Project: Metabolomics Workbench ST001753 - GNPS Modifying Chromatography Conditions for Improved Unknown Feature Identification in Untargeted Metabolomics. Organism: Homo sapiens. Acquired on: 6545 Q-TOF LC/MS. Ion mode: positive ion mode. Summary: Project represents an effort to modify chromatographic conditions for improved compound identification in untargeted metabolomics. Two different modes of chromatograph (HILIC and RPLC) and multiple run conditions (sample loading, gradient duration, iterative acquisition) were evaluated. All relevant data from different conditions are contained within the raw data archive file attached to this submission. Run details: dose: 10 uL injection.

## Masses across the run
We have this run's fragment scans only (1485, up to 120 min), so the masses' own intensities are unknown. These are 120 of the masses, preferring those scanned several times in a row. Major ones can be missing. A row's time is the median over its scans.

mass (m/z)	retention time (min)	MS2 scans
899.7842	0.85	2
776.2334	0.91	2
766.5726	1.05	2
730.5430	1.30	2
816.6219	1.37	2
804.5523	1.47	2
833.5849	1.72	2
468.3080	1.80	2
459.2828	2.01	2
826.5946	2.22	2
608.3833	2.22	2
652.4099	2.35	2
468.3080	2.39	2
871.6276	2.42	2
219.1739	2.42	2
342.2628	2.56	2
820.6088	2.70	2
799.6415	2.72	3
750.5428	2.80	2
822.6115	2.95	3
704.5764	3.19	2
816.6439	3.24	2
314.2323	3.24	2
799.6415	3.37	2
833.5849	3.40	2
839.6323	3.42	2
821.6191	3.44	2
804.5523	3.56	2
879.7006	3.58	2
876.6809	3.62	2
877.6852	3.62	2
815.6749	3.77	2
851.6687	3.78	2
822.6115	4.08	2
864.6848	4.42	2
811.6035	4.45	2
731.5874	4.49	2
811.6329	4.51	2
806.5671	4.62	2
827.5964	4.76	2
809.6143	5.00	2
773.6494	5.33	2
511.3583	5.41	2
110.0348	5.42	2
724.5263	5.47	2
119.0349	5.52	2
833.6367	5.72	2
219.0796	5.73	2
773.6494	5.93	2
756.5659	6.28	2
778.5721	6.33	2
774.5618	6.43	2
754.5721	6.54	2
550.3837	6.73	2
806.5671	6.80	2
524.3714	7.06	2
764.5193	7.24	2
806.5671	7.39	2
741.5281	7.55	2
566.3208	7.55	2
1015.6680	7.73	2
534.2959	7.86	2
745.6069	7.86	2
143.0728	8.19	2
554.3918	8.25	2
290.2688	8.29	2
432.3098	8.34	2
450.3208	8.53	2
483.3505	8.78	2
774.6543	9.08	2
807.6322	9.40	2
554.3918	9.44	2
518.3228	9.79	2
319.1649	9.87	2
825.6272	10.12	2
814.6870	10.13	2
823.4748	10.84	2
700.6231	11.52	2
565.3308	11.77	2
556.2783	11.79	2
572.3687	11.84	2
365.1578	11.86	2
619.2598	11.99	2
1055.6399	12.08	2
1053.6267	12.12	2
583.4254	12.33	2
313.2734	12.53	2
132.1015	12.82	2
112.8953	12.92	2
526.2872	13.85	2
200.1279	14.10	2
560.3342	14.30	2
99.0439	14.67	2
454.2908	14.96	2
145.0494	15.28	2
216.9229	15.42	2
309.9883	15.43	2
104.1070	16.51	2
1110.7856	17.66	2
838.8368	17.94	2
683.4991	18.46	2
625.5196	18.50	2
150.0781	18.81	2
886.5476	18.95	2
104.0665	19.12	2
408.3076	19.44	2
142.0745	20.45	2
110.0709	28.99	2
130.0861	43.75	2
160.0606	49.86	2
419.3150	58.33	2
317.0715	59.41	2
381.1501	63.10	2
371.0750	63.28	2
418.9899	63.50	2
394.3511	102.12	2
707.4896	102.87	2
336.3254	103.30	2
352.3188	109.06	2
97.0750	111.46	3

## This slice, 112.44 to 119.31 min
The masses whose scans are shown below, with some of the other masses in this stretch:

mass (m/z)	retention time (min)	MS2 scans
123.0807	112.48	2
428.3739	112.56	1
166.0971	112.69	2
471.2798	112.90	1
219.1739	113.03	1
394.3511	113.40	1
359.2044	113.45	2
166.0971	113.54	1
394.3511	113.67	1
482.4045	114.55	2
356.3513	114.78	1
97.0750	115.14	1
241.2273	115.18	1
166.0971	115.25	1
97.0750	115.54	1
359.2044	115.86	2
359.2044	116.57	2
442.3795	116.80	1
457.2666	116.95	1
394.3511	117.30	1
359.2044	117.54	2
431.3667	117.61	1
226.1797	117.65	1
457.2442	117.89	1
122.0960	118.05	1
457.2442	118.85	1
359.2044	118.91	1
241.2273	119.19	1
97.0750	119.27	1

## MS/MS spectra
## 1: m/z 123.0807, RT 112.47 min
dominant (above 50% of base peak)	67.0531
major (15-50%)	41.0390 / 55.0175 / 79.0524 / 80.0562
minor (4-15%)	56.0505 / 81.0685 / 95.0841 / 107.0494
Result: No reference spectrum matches. No formula scored well. Mass differences fit C5H8 to 55.0175. Fragments with one fitting formula: 107.0494 C7H7O+, 55.0175 C3H3O+, 41.0390 C3H5+.

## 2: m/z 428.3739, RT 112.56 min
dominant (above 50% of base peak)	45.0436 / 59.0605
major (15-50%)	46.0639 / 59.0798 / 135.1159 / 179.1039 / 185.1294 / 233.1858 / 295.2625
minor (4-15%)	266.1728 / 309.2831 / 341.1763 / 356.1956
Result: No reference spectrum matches. No formula scored well. Fragments with one fitting formula: 135.1159 C10H15+, 59.0605 C2H7N2+.

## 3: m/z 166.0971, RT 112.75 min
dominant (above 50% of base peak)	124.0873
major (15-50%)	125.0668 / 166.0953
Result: Ion C8H12N3O+, likely [M+H]+ of C8H11N3O; structure open. Likely class: Organonitrogen compounds.
Structure candidates for C8H11N3O [M+H]+, most likely first:
N-(4,6-dimethylpyrimidin-2-yl)acetamide, CC(=O)Nc1nc(C)cc(C)n1: 5%
N-(2,5-dimethylpyrimidin-4-yl)acetamide, CC(=O)Nc1nc(C)ncc1C (in silico): 5%
other: 90%
Peaks:
m/z 166.0953 precursor
m/z 124.0873 C6H10N3+ (C2H2O lost)

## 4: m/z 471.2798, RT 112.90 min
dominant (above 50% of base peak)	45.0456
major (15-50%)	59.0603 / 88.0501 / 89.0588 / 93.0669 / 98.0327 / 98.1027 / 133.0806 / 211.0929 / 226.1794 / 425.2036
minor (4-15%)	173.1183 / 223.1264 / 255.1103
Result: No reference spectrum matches. No formula scored well. Fragments with one fitting formula: 89.0588 C4H9O2+, 59.0603 C2H7N2+.

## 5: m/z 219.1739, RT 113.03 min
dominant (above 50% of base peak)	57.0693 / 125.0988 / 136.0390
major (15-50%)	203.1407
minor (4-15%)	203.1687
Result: Best ion formula, uncertain: C15H23O+.

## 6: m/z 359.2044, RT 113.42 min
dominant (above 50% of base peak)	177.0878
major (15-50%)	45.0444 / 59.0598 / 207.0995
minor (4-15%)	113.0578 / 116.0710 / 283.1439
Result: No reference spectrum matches. No formula scored well. Fragments with one fitting formula: 116.0710 C5H10NO2+, 59.0598 C2H7N2+.

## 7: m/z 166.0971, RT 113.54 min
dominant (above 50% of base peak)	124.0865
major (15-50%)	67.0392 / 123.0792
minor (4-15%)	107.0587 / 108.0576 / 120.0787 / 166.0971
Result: Ion C8H12N3O+, likely [M+H]+ of C8H11N3O; structure open.
Structure candidates for C8H11N3O [M+H]+, most likely first:
CC(=O)Nc1ccc(C)c(N)n1 (in silico): 7%
CC(=O)Nc1nc(N)ccc1C (in silico): 5%
CC(=O)Nc1cc(C)cc(N)n1 (in silico): 4%
other: 84%
Peaks:
m/z 166.0971 precursor
m/z 124.0865 C6H10N3+ (C2H2O lost)
m/z 123.0792 C6H9N3+•

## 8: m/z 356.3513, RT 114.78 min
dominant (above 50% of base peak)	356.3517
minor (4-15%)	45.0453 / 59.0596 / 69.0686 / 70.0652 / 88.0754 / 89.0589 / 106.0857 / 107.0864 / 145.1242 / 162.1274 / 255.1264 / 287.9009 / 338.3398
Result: The ion is C22H46NO2+.

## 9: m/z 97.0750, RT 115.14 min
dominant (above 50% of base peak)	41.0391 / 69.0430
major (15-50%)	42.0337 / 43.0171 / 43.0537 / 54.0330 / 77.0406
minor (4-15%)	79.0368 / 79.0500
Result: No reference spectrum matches. No formula scored well. Mass differences fit C2H4 to 69.0430. Fragments with one fitting formula: 54.0330 C3H4N+, 43.0537 C3H7+, 42.0337 C2H4N+, 41.0391 C3H5+.

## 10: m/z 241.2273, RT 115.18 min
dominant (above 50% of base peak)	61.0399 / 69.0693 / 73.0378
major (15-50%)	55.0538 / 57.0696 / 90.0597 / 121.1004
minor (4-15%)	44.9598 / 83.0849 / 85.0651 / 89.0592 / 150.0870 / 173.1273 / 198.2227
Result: Ion C14H29N2O+, likely [M+H]+ of C14H28N2O; structure open.
Peaks:
m/z 121.1004 C9H13+
m/z 85.0651 C5H9O+
m/z 83.0849 C6H11+
m/z 69.0693 C5H9+
m/z 57.0696 C4H9+
m/z 55.0538 C4H7+

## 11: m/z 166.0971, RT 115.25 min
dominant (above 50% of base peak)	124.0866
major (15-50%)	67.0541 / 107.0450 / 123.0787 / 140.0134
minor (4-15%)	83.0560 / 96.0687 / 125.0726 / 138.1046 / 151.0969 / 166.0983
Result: Ion C8H12N3O+, likely [M+H]+ of C8H11N3O; structure open.
Peaks:
m/z 166.0983 precursor
m/z 124.0866 C6H10N3+ (C2H2O lost)
m/z 123.0787 C6H9N3+•
m/z 67.0541 C5H7+ (C3H5N3O lost)

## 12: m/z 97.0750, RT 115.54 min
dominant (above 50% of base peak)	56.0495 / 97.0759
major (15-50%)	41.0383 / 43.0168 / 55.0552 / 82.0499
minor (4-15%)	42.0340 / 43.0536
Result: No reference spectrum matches. No formula scored well. Fragments with one fitting formula: 56.0495 C3H6N+, 43.0536 C3H7+, 42.0340 C2H4N+, 41.0383 C3H5+.

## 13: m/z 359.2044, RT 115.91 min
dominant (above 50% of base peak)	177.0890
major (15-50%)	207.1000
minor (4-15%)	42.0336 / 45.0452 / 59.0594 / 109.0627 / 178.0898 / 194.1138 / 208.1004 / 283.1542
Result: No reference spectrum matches. No formula scored well. Fragments with one fitting formula: 59.0594 C2H7N2+, 42.0336 C2H4N+.

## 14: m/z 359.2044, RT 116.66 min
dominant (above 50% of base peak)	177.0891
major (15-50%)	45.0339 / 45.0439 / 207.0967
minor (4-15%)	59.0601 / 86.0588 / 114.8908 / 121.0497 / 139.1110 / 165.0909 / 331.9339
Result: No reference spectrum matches. No formula scored well. Fragments with one fitting formula: 59.0601 C2H7N2+, 45.0339 C2H5O+.

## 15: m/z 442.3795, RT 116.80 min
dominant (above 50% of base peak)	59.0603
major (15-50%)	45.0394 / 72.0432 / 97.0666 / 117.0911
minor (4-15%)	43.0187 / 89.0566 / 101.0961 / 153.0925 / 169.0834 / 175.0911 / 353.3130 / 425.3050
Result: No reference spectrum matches. No formula scored well. Fragments with one fitting formula: 117.0911 C6H13O2+, 101.0961 C6H13O+, 59.0603 C2H7N2+, 43.0187 C2H3O+.

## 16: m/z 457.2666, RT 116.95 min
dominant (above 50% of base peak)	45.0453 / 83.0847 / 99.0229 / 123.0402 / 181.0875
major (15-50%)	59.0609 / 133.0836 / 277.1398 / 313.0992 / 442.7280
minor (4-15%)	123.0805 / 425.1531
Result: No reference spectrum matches. No formula scored well. Fragments with one fitting formula: 123.0805 C8H11O+, 83.0847 C6H11+, 59.0609 C2H7N2+.

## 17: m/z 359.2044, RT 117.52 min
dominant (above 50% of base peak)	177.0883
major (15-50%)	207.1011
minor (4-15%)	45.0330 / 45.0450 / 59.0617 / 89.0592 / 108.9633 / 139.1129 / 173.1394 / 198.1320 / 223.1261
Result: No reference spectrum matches. No formula scored well. Fragments with one fitting formula: 89.0592 C4H9O2+, 45.0330 C2H5O+.

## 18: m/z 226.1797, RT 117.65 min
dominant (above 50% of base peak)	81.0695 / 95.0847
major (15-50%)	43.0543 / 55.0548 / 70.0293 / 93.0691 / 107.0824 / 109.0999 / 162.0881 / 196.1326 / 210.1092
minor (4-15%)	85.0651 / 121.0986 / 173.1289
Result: The ion is C13H24NO2+.
Peaks:
m/z 196.1326 C11H18NO2+ (C2H6 lost)
m/z 95.0847 C7H11+
m/z 93.0691 C7H9+
m/z 85.0651 C5H9O+
m/z 81.0695 C6H9+
m/z 70.0293 C3H4NO+
m/z 55.0548 C4H7+
m/z 43.0543 C3H7+

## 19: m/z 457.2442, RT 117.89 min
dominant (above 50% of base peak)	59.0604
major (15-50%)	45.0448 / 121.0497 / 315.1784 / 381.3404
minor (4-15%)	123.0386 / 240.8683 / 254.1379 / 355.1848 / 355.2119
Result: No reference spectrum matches. Ranked ion formulas (unconfirmed): C24H33N4O5+ 0.19. Fragments with one fitting formula: 59.0604 C2H7N2+.

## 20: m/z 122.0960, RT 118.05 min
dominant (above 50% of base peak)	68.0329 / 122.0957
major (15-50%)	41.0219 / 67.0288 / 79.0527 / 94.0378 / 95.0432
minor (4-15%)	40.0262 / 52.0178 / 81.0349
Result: Best ion formula, uncertain: C8H12N+. The call may need more than this one scan.

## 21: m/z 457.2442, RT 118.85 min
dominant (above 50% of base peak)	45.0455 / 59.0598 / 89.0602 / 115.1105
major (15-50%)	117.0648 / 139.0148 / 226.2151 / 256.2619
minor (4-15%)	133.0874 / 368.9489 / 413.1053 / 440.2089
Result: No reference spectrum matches. No formula scored well. Fragments with one fitting formula: 89.0602 C4H9O2+, 59.0598 C2H7N2+.

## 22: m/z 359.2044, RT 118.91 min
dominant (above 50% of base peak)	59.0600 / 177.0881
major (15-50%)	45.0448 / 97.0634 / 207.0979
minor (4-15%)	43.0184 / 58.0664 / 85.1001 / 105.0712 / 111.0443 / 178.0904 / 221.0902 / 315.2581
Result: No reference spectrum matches. No formula scored well. Fragments with one fitting formula: 111.0443 C6H7O2+, 59.0600 C2H7N2+, 43.0184 C2H3O+.

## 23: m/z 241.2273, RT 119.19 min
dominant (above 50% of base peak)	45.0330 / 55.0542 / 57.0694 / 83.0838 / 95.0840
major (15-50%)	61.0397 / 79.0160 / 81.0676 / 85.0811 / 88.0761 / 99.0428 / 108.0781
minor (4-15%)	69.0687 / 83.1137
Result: Best ion formula, uncertain: C14H29N2O+.

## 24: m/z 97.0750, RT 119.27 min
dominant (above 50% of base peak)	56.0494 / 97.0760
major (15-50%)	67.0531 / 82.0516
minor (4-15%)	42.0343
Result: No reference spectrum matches. No formula scored well. Fragments with one fitting formula: 56.0494 C3H6N+, 42.0343 C2H4N+.

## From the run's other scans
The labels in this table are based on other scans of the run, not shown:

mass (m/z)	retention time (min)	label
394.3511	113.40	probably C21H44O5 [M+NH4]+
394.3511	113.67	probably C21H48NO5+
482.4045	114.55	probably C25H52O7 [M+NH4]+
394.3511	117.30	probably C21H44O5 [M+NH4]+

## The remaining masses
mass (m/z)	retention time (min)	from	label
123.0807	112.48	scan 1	unknown
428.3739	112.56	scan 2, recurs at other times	unknown (perhaps background, or a peak's tail)
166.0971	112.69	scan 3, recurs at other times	probably C8H11N3O [M+H]+ (perhaps background, or a peak's tail)
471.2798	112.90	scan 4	unknown
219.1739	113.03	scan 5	tentatively C15H23O+
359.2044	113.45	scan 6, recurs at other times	unknown (perhaps background, or a peak's tail)
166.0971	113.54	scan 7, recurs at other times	probably C8H11N3O [M+H]+ (perhaps background, or a peak's tail)
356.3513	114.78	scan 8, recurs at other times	probably C22H46NO2+ (perhaps background, or a peak's tail)
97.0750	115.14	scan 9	unknown
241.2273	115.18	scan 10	probably C14H28N2O [M+H]+
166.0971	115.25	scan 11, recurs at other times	probably C8H11N3O [M+H]+ (perhaps background, or a peak's tail)
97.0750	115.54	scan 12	unknown
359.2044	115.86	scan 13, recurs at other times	unknown (perhaps background, or a peak's tail)
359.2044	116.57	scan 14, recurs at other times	unknown (perhaps background, or a peak's tail)
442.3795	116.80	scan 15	unknown
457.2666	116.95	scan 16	unknown
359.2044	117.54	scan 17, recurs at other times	unknown (perhaps background, or a peak's tail)
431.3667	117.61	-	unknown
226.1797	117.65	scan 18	C13H24NO2+
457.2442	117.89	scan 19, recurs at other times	unknown (perhaps background, or a peak's tail)
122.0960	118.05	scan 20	tentatively C8H12N+
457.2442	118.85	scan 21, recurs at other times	unknown (perhaps background, or a peak's tail)
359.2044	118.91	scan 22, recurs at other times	unknown (perhaps background, or a peak's tail)
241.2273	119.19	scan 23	tentatively C14H29N2O+
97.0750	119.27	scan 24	unknown